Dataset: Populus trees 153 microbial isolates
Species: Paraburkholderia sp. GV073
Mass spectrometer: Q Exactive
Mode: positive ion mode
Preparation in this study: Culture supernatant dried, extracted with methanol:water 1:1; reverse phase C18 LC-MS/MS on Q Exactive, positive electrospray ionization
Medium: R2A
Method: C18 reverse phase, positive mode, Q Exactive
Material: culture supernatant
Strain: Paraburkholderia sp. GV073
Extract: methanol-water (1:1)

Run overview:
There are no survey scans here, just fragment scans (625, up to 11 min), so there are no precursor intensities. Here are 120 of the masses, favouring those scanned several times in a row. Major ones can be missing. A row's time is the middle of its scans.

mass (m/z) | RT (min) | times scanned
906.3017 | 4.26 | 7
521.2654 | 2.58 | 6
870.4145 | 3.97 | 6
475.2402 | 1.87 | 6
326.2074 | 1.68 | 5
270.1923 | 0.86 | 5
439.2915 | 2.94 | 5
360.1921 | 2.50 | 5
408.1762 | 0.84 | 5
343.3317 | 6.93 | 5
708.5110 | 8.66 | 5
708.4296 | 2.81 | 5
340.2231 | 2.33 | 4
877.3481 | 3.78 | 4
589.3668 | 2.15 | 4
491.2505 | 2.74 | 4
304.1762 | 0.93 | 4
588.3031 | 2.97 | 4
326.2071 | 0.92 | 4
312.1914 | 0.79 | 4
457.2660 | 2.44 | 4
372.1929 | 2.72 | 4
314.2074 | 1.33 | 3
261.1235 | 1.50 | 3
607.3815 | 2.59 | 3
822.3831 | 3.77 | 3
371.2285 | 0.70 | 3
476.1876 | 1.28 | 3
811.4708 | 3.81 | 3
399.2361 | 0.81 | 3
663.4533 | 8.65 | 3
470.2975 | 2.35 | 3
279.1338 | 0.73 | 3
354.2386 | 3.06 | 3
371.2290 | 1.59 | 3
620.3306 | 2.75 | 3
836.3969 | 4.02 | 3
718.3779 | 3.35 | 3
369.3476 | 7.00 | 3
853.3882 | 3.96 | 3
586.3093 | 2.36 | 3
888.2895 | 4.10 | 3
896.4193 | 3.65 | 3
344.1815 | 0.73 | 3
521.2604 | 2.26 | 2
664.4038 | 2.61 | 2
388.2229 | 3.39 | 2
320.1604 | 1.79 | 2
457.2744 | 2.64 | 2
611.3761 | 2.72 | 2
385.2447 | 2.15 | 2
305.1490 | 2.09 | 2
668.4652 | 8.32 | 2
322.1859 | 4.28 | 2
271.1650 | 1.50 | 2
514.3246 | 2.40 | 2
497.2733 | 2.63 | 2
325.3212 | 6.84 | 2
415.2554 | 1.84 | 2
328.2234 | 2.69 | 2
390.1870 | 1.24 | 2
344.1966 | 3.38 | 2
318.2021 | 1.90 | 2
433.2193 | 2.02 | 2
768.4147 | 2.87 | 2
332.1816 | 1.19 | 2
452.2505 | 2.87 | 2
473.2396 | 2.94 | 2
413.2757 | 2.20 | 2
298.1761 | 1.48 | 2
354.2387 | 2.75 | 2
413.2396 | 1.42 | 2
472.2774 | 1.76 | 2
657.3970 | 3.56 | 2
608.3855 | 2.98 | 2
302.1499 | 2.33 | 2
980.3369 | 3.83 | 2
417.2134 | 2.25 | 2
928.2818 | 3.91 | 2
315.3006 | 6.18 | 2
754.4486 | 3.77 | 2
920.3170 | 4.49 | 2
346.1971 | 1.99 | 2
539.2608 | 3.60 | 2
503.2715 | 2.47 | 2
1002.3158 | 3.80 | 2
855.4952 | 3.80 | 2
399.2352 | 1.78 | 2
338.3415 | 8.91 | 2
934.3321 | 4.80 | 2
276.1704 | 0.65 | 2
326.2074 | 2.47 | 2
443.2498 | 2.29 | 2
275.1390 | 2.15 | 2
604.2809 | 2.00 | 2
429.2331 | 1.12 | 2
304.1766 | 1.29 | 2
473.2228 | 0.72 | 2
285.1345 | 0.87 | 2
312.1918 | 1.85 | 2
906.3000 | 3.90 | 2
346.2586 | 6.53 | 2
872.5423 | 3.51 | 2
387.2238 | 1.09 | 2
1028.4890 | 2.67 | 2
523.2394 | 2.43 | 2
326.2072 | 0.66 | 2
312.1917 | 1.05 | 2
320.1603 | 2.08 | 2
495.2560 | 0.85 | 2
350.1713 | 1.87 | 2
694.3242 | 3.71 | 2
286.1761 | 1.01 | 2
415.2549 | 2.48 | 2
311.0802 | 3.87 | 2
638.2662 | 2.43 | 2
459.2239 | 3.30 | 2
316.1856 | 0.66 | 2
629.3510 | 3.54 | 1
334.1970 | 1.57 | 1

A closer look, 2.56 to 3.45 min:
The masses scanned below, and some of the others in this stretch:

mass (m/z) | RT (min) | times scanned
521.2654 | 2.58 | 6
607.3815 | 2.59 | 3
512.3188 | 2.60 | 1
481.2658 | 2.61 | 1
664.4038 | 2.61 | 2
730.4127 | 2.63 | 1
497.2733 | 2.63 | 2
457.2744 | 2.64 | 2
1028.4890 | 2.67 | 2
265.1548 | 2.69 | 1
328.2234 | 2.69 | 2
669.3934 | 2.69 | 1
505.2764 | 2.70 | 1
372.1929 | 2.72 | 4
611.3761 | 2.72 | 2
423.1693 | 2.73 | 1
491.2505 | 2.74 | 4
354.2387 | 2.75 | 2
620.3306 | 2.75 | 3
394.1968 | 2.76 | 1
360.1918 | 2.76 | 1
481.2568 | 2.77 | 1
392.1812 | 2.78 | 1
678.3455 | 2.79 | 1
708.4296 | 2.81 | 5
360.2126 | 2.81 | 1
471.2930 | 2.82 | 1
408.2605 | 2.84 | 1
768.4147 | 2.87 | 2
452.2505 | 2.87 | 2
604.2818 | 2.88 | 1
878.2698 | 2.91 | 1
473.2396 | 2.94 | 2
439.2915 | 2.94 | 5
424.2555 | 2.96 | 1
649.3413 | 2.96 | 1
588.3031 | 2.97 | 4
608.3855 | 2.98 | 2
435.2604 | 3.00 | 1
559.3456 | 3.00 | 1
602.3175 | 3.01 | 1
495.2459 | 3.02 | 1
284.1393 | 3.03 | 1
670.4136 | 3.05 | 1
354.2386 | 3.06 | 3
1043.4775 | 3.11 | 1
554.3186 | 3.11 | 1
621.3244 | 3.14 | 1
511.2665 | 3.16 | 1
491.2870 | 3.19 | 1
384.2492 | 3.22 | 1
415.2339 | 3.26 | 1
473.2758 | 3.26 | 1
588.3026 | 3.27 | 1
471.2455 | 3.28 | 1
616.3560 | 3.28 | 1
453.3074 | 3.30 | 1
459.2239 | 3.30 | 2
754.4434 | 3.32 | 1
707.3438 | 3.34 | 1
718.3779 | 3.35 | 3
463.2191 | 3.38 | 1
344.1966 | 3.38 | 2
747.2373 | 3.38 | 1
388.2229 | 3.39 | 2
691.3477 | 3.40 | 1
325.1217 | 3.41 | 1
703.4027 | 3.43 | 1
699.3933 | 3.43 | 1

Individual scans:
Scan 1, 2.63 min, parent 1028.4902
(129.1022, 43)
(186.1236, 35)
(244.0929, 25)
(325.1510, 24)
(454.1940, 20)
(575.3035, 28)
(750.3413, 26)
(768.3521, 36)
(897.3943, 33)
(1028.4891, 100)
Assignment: No confident formula. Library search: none.

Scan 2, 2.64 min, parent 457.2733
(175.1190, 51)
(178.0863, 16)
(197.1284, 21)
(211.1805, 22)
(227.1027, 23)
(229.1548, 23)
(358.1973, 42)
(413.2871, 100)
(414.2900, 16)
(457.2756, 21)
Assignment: No confident formula. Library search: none.

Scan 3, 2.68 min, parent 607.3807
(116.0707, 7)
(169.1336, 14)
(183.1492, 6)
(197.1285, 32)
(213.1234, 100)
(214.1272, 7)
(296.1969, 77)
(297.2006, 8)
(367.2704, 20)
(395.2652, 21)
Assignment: [M+H]+ of C30H50N6O7; a weak lead is CC(C)C(NC(=O)C1CCCN1)C(=O)NC(C(=O)NC(C(=O)N1CCCC1C(=O)N1CCCC1C(=O)O)C(C)C)C(C)C or something close to it. Likely class: Polypeptides.
Peak formulas, by exact mass: 116.0707 = C5H10NO2+; 169.1336 = C9H17N2O+; 183.1492 = C10H19N2O+; 197.1285 = C10H17N2O2+; 213.1234 = C10H17N2O3+; 296.1969 = C15H26N3O3+; 395.2652 = C20H35N4O4+

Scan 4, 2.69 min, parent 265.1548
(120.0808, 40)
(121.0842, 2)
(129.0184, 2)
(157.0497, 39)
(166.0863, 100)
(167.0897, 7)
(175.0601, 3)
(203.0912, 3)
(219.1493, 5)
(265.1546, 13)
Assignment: [M+H]+ of C14H20N2O3; a weak lead is 2-(5-aminopentanoylamino)-3-phenylpropanoic acid, NCCCCC(=O)NC(Cc1ccccc1)C(=O)O or something close to it. Likely class: Carboxylic acids and derivatives.
Chance of each structure for C14H20N2O3 [M+H]+: 2-(5-aminopentanoylamino)-3-phenylpropanoic acid, NCCCCC(=O)NC(Cc1ccccc1)C(=O)O: 12%; 2-(4-aminopentanoylamino)-3-phenylpropanoic acid, CC(N)CCC(=O)NC(Cc1ccccc1)C(=O)O: 11%; 2-[(4-amino-2-methylbutanoyl)amino]-3-phenylpropanoic acid, CC(CCN)C(=O)NC(Cc1ccccc1)C(=O)O: 4%; other: 73%
Peak formulas, by exact mass: 120.0808 = C8H10N+; 166.0863 = C9H12NO2+ (loss of C5H9NO); 219.1493 = C13H19N2O+ (loss of CH2O2); 265.1546 = precursor

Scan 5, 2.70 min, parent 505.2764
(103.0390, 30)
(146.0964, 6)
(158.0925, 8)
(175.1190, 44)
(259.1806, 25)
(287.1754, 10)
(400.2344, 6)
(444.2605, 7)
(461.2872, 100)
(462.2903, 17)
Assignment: Likely formula C24H36N6O6 ([M+H]+, ion C24H37N6O6+).
Peak formulas, by exact mass: 103.0390 = C4H7O3+; 146.0964 = C10H12N+; 158.0925 = C6H12N3O2+; 175.1190 = C6H15N4O2+; 259.1806 = C16H23N2O+; 287.1754 = C17H23N2O2+; 400.2344 = C21H30N5O3+; 444.2605 = C23H34N5O4+ (loss of CH3NO2); 461.2872 = C23H37N6O4+ (loss of CO2)

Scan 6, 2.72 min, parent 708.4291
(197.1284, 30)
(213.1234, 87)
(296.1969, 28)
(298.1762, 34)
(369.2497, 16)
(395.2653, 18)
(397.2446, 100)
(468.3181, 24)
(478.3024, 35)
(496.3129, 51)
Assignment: [M+H]+ of C34H57N7O9; probably CC(C)C(NC(=O)C(NC(=O)C1CCCN1C(=O)C(N)C(C)O)C(C)C)C(=O)NC(C(=O)N1CCCC1C(=O)N1CCCC1C(=O)O)C(C)C or a near isomer. Likely class: Polypeptides.
Peak formulas, by exact mass: 197.1284 = C10H17N2O2+; 213.1234 = C10H17N2O3+; 296.1969 = C15H26N3O3+; 298.1762 = C14H24N3O4+; 496.3129 = C24H42N5O6+

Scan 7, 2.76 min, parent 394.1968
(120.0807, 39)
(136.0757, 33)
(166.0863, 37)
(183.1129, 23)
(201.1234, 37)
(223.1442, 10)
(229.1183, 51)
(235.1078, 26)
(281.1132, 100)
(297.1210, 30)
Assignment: [M+H]+ of C19H27N3O6; a weak lead is Leu-Asp-Phe, CC(C)CC(N)C(=O)NC(CC(=O)O)C(=O)NC(Cc1ccccc1)C(=O)O or something close to it.
Peak formulas, by exact mass: 120.0807 = C8H10N+; 136.0757 = C8H10NO+; 166.0863 = C9H12NO2+; 183.1129 = C9H15N2O2+; 201.1234 = C9H17N2O3+; 223.1442 = C12H19N2O2+; 229.1183 = C10H17N2O4+; 235.1078 = C12H15N2O3+; 281.1132 = C13H17N2O5+; 297.1210 = C14H19NO6+•

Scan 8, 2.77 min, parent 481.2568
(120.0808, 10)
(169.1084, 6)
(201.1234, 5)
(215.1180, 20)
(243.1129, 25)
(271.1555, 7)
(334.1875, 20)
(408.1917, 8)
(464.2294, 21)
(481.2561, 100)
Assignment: Tentative composition C25H33N6O4+.
Peak formulas, by exact mass: 120.0808 = C8H10N+; 169.1084 = C7H13N4O+; 201.1234 = C9H17N2O3+; 215.1180 = C13H15N2O+; 243.1129 = C14H15N2O2+; 271.1555 = C15H19N4O+; 334.1875 = C16H24N5O3+; 408.1917 = C23H26N3O4+ (loss of C2H7N3); 464.2294 = C25H30N5O4+ (loss of NH3); 481.2561 = precursor

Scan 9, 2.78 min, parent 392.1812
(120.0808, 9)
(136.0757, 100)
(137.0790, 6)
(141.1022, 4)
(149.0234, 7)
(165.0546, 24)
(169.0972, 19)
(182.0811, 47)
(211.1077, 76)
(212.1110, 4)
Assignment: Likely formula C19H25N3O6 ([M+H]+, ion C19H26N3O6+).
Peak formulas, by exact mass: 120.0808 = C8H10N+; 136.0757 = C8H10NO+; 141.1022 = C7H13N2O+; 149.0234 = C8H5O3+; 165.0546 = C9H9O3+; 169.0972 = C8H13N2O2+; 182.0811 = C9H12NO3+; 211.1077 = C10H15N2O3+

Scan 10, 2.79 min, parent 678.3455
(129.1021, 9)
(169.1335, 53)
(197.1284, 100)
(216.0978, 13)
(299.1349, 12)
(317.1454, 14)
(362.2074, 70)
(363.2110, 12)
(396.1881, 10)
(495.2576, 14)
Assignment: Tentative composition C31H48N7O10+.
Peak formulas, by exact mass: 169.1335 = C9H17N2O+; 197.1284 = C10H17N2O2+; 216.0978 = C8H14N3O4+; 362.2074 = C19H28N3O4+

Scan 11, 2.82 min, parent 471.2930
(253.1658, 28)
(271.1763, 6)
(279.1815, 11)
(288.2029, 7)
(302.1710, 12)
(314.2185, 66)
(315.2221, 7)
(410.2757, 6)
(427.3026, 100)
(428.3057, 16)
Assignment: Losses from the precursor: CO2 to 427.3026. No confident formula. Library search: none.

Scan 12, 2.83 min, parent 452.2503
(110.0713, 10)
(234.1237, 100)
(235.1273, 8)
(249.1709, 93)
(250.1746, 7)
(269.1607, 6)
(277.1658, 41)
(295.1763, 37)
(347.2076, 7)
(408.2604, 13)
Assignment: Tentative composition C21H34N5O6+.
Peak formulas, by exact mass: 110.0713 = C5H8N3+; 234.1237 = C12H16N3O2+; 249.1709 = C13H21N4O+; 269.1607 = C12H21N4O3+; 295.1763 = C14H23N4O3+; 347.2076 = C18H27N4O3+; 408.2604 = C20H34N5O4+ (loss of CO2)

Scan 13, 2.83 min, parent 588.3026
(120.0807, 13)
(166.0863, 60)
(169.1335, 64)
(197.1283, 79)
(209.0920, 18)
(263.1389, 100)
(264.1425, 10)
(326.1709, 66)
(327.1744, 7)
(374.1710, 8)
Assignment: [M+H]+ of C29H41N5O8; probably CC(C)C(NC(=O)C1CCCN1)C(=O)NC(CCC(=O)O)C(=O)N1CCCC1C(=O)NC(Cc1ccccc1)C(=O)O or a near isomer. Likely class: Polypeptides.
Peak formulas, by exact mass: 120.0807 = C8H10N+; 166.0863 = C9H12NO2+; 169.1335 = C9H17N2O+; 197.1283 = C10H17N2O2+; 209.0920 = C10H13N2O3+; 263.1389 = C14H19N2O3+; 326.1709 = C15H24N3O5+; 374.1710 = C19H24N3O5+

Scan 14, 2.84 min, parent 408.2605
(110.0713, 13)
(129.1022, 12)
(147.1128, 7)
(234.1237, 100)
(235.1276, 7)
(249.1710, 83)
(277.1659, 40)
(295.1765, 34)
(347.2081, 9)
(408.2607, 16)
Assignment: Likely formula C20H33N5O4 ([M+H]+, ion C20H34N5O4+).
Peak formulas, by exact mass: 110.0713 = C5H8N3+; 147.1128 = C6H15N2O2+; 234.1237 = C12H16N3O2+; 249.1710 = C13H21N4O+; 277.1659 = C14H21N4O2+; 295.1765 = C14H23N4O3+; 347.2081 = C18H27N4O3+ (loss of C2H7NO); 408.2607 = precursor

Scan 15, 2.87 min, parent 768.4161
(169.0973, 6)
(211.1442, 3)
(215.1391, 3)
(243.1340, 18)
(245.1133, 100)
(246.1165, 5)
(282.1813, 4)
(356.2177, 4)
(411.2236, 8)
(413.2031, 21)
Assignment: Tentative composition C35H58N7O12+.
Peak formulas, by exact mass: 169.0973 = C8H13N2O2+; 243.1340 = C11H19N2O4+; 245.1133 = C10H17N2O5+; 282.1813 = C14H24N3O3+; 356.2177 = C17H30N3O5+

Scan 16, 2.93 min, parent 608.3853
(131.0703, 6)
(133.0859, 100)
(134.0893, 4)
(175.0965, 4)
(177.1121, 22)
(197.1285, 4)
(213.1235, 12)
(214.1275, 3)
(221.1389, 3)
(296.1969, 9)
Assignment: Likely HO-PEG13-OH, OCCOCCOCCOCCOCCOCCOCCOCCOCCOCCOCCOCCOCCO (C26H54O14, [M+NH4]+). Likely class: Organooxygen compounds.
Chance of each structure for C26H54O14 [M+NH4]+: HO-PEG13-OH, OCCOCCOCCOCCOCCOCCOCCOCCOCCOCCOCCOCCOCCO: 90%; other: 10%
Peak formulas, by exact mass: 131.0703 = C6H11O3+; 133.0859 = C6H13O3+; 177.1121 = C8H17O4+

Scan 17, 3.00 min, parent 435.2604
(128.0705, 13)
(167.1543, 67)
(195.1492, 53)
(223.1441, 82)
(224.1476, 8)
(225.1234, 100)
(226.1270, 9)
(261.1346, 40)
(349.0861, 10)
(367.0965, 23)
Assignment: Likely formula C22H34N4O5 ([M+H]+, ion C22H35N4O5+).
Peak formulas, by exact mass: 128.0705 = C6H10NO2+; 167.1543 = C10H19N2+; 195.1492 = C11H19N2O+; 223.1441 = C12H19N2O2+; 225.1234 = C11H17N2O3+; 261.1346 = C13H17N4O2+

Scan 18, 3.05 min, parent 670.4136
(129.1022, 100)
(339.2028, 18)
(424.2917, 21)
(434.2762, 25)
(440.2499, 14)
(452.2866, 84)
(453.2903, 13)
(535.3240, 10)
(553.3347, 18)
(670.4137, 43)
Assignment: Likely formula C31H55N7O9 ([M+H]+, ion C31H56N7O9+).
Peak formulas, by exact mass: 440.2499 = C20H34N5O6+; 535.3240 = C26H43N6O6+; 553.3347 = C26H45N6O7+; 670.4137 = precursor

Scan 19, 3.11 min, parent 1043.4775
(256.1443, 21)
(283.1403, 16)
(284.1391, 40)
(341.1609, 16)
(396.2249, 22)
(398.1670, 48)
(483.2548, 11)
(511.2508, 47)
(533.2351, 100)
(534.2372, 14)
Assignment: Tentative composition C50H71N6O18+. This ion alone may not settle the call.
Peak formulas, by exact mass: 256.1443 = C15H18N3O+; 283.1403 = C12H19N4O4+; 284.1391 = C16H18N3O2+; 396.2249 = C18H30N5O5+

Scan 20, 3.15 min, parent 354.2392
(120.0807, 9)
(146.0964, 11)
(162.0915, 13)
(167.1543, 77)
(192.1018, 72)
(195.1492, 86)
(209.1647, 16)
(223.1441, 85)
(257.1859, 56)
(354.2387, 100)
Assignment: Likely formula C18H31N3O4 ([M+H]+, ion C18H32N3O4+).
Peak formulas, by exact mass: 120.0807 = C8H10N+; 146.0964 = C10H12N+; 162.0915 = C10H12NO+; 167.1543 = C10H19N2+; 192.1018 = C11H14NO2+; 195.1492 = C11H19N2O+; 209.1647 = C12H21N2O+; 223.1441 = C12H19N2O2+; 257.1859 = C13H25N2O3+ (loss of C5H7NO); 354.2387 = precursor

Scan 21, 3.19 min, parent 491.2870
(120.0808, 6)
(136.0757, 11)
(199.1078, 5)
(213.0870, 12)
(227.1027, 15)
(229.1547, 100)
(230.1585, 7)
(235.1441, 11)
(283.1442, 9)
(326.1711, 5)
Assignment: Likely formula C25H38N4O6 ([M+H]+, ion C25H39N4O6+).
Peak formulas, by exact mass: 120.0808 = C8H10N+; 136.0757 = C8H10NO+; 199.1078 = C9H15N2O3+; 213.0870 = C9H13N2O4+; 227.1027 = C10H15N2O4+; 229.1547 = C11H21N2O3+; 235.1441 = C13H19N2O2+; 283.1442 = C17H19N2O2+; 326.1711 = C15H24N3O5+

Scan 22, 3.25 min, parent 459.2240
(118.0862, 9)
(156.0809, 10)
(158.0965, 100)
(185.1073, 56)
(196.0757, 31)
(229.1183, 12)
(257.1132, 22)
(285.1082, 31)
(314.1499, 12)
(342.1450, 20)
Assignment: Likely formula C23H30N4O6 ([M+H]+, ion C23H31N4O6+). Likely class: Carboxylic acids and derivatives.
Peak formulas, by exact mass: 118.0862 = C5H12NO2+; 156.0809 = C11H10N+; 158.0965 = C11H12N+; 185.1073 = C12H13N2+; 196.0757 = C13H10NO+; 229.1183 = C10H17N2O4+; 257.1132 = C11H17N2O5+; 285.1082 = C12H17N2O6+; 314.1499 = C17H20N3O3+; 342.1450 = C18H20N3O4+

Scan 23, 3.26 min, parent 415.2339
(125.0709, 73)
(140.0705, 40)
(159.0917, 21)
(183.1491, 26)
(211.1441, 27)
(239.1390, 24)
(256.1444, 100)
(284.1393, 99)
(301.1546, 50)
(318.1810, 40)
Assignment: [M+H]+ of C22H30N4O4; a weak lead is CCC(C)C(NC(=O)C(Cc1c[nH]c2ccccc12)NC(=O)C1CCCN1)C(=O)O or something close to it. Likely class: Carboxylic acids and derivatives.
Peak formulas, by exact mass: 125.0709 = C6H9N2O+; 140.0705 = C7H10NO2+; 159.0917 = C10H11N2+; 183.1491 = C10H19N2O+; 211.1441 = C11H19N2O2+; 239.1390 = C12H19N2O3+; 256.1444 = C15H18N3O+; 284.1393 = C16H18N3O2+; 301.1546 = C17H21N2O3+; 318.1810 = C17H24N3O3+ (loss of C5H7NO)

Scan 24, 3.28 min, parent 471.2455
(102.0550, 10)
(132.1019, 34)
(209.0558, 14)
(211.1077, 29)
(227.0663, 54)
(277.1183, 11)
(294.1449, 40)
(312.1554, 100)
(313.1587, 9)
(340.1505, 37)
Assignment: Tentative composition C21H35N4O8+.
Peak formulas, by exact mass: 102.0550 = C4H8NO2+; 132.1019 = C6H14NO2+; 209.0558 = C9H9N2O4+; 211.1077 = C10H15N2O3+; 227.0663 = C9H11N2O5+; 277.1183 = C14H17N2O4+; 294.1449 = C14H20N3O4+; 312.1554 = C14H22N3O5+; 340.1505 = C15H22N3O6+

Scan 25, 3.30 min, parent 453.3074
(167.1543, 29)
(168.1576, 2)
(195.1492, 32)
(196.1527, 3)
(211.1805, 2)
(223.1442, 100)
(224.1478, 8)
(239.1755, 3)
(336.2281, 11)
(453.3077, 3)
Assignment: Likely formula C23H40N4O5 ([M+H]+, ion C23H41N4O5+).
Peak formulas, by exact mass: 167.1543 = C10H19N2+; 195.1492 = C11H19N2O+; 223.1442 = C12H19N2O2+; 336.2281 = C18H30N3O3+; 453.3077 = precursor

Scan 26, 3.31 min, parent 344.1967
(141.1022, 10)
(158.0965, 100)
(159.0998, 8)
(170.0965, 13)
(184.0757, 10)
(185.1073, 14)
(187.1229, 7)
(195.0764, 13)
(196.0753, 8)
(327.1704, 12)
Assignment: Likely formula C19H25N3O3 ([M+H]+, ion C19H26N3O3+). Likely class: Carboxylic acids and derivatives.
Chance of each structure for C19H25N3O3 [M+H]+: CCC(C)C(NC(=O)C1Cc2c([nH]c3ccccc23)C(C)N1)C(=O)O (in silico): 11%; CC(C)CC(NC(=O)C1Cc2c([nH]c3ccccc23)C(C)N1)C(=O)O (in silico): 3%; other: 86%
Peak formulas, by exact mass: 141.1022 = C7H13N2O+; 158.0965 = C11H12N+; 170.0965 = C12H12N+; 184.0757 = C12H10NO+; 185.1073 = C12H13N2+; 187.1229 = C12H15N2+; 195.0764 = C9H11N2O3+; 196.0753 = C13H10NO+; 327.1704 = C19H23N2O3+ (loss of NH3)

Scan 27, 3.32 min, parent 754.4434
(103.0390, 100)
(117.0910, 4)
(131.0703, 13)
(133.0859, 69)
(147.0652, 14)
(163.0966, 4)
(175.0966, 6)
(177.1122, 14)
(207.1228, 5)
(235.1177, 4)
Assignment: Likely formula C32H64O18 ([M+NH4]+, ion C32H68NO18+).
Peak formulas, by exact mass: 103.0390 = C4H7O3+; 117.0910 = C6H13O2+; 131.0703 = C6H11O3+; 133.0859 = C6H13O3+; 147.0652 = C6H11O4+; 163.0966 = C7H15O4+; 175.0966 = C8H15O4+; 177.1122 = C8H17O4+; 207.1228 = C9H19O5+; 235.1177 = C10H19O6+

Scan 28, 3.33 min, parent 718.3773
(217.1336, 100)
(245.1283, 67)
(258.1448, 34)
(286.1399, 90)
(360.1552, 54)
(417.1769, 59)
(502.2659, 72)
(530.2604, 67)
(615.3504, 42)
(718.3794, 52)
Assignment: No confident formula. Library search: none.

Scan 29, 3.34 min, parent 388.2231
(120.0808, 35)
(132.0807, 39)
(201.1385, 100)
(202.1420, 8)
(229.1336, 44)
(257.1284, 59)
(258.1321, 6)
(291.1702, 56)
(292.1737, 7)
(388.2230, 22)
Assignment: Likely formula C21H29N3O4 ([M+H]+, ion C21H30N3O4+). Likely class: Carboxylic acids and derivatives.
Peak formulas, by exact mass: 120.0808 = C8H10N+; 132.0807 = C9H10N+; 201.1385 = C13H17N2+; 229.1336 = C14H17N2O+; 257.1284 = C15H17N2O2+; 291.1702 = C16H23N2O3+ (loss of C5H7NO); 388.2230 = precursor

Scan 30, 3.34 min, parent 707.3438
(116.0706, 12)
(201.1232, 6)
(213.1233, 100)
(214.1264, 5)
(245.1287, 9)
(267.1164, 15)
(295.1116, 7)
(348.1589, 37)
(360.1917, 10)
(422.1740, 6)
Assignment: Likely formula C33H50N6O9S ([M+H]+, ion C33H51N6O9S+). Likely class: Polypeptides.
Chance of each structure for C33H50N6O9S [M+H]+: CC(C)C(NC(=O)C(N)C(C)O)C(=O)NC(CCS(C)=O)C(=O)NC(Cc1ccccc1)C(=O)N1CCCC1C(=O)N1CCCC1C(=O)O (in silico): 11%; other: 89%
Peak formulas, by exact mass: 116.0706 = C5H10NO2+; 201.1232 = C9H17N2O3+; 213.1233 = C10H17N2O3+; 245.1287 = C14H17N2O2+; 422.1740 = C20H28N3O5S+

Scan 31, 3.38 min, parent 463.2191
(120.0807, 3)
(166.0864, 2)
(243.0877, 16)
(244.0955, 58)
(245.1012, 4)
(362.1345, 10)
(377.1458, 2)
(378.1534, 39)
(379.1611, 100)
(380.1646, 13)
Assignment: Formula candidates: C22H31N4O7+ 0.30. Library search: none.

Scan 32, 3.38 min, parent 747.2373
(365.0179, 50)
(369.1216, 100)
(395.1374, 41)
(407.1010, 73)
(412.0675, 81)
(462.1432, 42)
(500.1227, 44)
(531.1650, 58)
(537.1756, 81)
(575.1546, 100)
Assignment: Formula candidates: C36H40N2NaO14+ 0.11. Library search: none.

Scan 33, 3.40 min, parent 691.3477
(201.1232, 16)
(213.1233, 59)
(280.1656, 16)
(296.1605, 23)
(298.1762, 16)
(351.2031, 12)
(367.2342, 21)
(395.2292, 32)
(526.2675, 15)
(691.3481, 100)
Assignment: Tentative composition C33H51N6O8S+.
Peak formulas, by exact mass: 201.1232 = C9H17N2O3+; 213.1233 = C10H17N2O3+; 280.1656 = C14H22N3O3+; 296.1605 = C14H22N3O4+; 298.1762 = C14H24N3O4+; 395.2292 = C19H31N4O5+; 526.2675 = C27H36N5O6+; 691.3481 = precursor

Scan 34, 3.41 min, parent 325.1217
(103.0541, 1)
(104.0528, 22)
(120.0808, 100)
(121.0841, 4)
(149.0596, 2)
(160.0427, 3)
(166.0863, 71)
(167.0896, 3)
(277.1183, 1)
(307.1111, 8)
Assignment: [M+H]+ of C15H20N2O4S; probably N-formylmethionylphenylalanine, CSCCC(NC=O)C(=O)NC(Cc1ccccc1)C(=O)O or a near isomer. Likely class: Carboxylic acids and derivatives.
Peak formulas, by exact mass: 104.0528 = C4H10NS+; 120.0808 = C8H10N+; 166.0863 = C9H12NO2+; 307.1111 = C15H19N2O3S+ (loss of H2O)

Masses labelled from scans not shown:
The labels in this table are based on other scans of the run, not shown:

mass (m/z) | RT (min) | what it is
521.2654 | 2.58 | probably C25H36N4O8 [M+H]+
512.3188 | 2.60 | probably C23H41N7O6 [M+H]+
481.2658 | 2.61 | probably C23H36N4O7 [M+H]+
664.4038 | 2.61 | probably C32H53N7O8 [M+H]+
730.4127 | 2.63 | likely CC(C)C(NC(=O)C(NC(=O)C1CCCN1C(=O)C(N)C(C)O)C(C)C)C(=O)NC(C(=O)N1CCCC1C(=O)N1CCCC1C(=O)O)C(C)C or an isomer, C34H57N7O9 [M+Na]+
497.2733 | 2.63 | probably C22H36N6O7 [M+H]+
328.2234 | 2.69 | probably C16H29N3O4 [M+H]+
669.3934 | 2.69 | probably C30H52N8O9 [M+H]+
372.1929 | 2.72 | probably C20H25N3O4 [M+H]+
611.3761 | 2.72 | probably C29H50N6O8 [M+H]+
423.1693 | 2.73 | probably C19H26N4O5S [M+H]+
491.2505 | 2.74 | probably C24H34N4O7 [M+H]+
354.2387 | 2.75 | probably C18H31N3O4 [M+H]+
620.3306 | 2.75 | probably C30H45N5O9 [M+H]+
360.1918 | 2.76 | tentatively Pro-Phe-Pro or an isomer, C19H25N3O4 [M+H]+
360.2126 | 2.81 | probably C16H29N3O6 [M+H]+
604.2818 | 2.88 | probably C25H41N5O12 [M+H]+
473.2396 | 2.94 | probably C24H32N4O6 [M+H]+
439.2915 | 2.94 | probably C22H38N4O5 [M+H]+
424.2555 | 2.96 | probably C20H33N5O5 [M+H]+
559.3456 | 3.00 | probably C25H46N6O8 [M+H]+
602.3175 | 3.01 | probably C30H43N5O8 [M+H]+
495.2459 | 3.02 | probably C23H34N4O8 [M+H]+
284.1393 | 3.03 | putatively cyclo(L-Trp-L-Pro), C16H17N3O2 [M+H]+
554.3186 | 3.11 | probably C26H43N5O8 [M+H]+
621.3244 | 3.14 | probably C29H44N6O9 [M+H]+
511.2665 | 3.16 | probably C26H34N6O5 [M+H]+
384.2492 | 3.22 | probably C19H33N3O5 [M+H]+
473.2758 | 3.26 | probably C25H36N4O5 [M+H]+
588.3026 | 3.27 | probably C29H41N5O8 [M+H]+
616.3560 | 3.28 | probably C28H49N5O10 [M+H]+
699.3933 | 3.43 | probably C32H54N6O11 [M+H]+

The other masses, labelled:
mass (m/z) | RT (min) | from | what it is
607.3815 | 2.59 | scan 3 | tentatively CC(C)C(NC(=O)C1CCCN1)C(=O)NC(C(=O)NC(C(=O)N1CCCC1C(=O)N1CCCC1C(=O)O)C(C)C)C(C)C or an isomer, C30H50N6O7 [M+H]+
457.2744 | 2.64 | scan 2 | unknown
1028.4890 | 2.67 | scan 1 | unknown
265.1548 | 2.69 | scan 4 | tentatively 2-(5-aminopentanoylamino)-3-phenylpropanoic acid or an isomer, C14H20N2O3 [M+H]+
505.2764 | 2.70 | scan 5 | probably C24H36N6O6 [M+H]+
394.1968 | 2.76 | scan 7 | tentatively Leu-Asp-Phe or an isomer, C19H27N3O6 [M+H]+
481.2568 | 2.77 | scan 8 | tentatively C25H33N6O4+
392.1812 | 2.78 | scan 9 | probably C19H25N3O6 [M+H]+
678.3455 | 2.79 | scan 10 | tentatively C31H48N7O10+
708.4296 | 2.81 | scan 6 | likely CC(C)C(NC(=O)C(NC(=O)C1CCCN1C(=O)C(N)C(C)O)C(C)C)C(=O)NC(C(=O)N1CCCC1C(=O)N1CCCC1C(=O)O)C(C)C or an isomer, C34H57N7O9 [M+H]+
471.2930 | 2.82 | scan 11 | unknown
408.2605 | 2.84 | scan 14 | probably C20H33N5O4 [M+H]+
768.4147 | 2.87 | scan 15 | tentatively C35H58N7O12+
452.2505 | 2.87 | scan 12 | tentatively C21H34N5O6+
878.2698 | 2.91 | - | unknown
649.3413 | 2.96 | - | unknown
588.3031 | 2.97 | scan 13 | likely CC(C)C(NC(=O)C1CCCN1)C(=O)NC(CCC(=O)O)C(=O)N1CCCC1C(=O)NC(Cc1ccccc1)C(=O)O or an isomer, C29H41N5O8 [M+H]+
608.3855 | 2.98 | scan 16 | likely HO-PEG13-OH, C26H54O14 [M+NH4]+, usually a lab contaminant
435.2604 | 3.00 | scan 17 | probably C22H34N4O5 [M+H]+
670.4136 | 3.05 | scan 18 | probably C31H55N7O9 [M+H]+
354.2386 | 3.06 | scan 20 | probably C18H31N3O4 [M+H]+
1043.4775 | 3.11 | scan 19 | tentatively C50H71N6O18+
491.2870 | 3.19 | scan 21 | probably C25H38N4O6 [M+H]+
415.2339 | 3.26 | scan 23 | tentatively CCC(C)C(NC(=O)C(Cc1c[nH]c2ccccc12)NC(=O)C1CCCN1)C(=O)O or an isomer, C22H30N4O4 [M+H]+
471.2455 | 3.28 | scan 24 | tentatively C21H35N4O8+
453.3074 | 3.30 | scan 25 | probably C23H40N4O5 [M+H]+
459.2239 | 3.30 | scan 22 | probably C23H30N4O6 [M+H]+
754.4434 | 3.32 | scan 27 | probably C32H64O18 [M+NH4]+
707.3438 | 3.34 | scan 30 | probably C33H50N6O9S [M+H]+
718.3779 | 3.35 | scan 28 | unknown
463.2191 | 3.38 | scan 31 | unknown
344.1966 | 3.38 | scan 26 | probably C19H25N3O3 [M+H]+
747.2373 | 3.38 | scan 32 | unknown
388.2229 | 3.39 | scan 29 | probably C21H29N3O4 [M+H]+
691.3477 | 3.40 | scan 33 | tentatively C33H51N6O8S+
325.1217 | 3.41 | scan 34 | likely N-formylmethionylphenylalanine or an isomer, C15H20N2O4S [M+H]+
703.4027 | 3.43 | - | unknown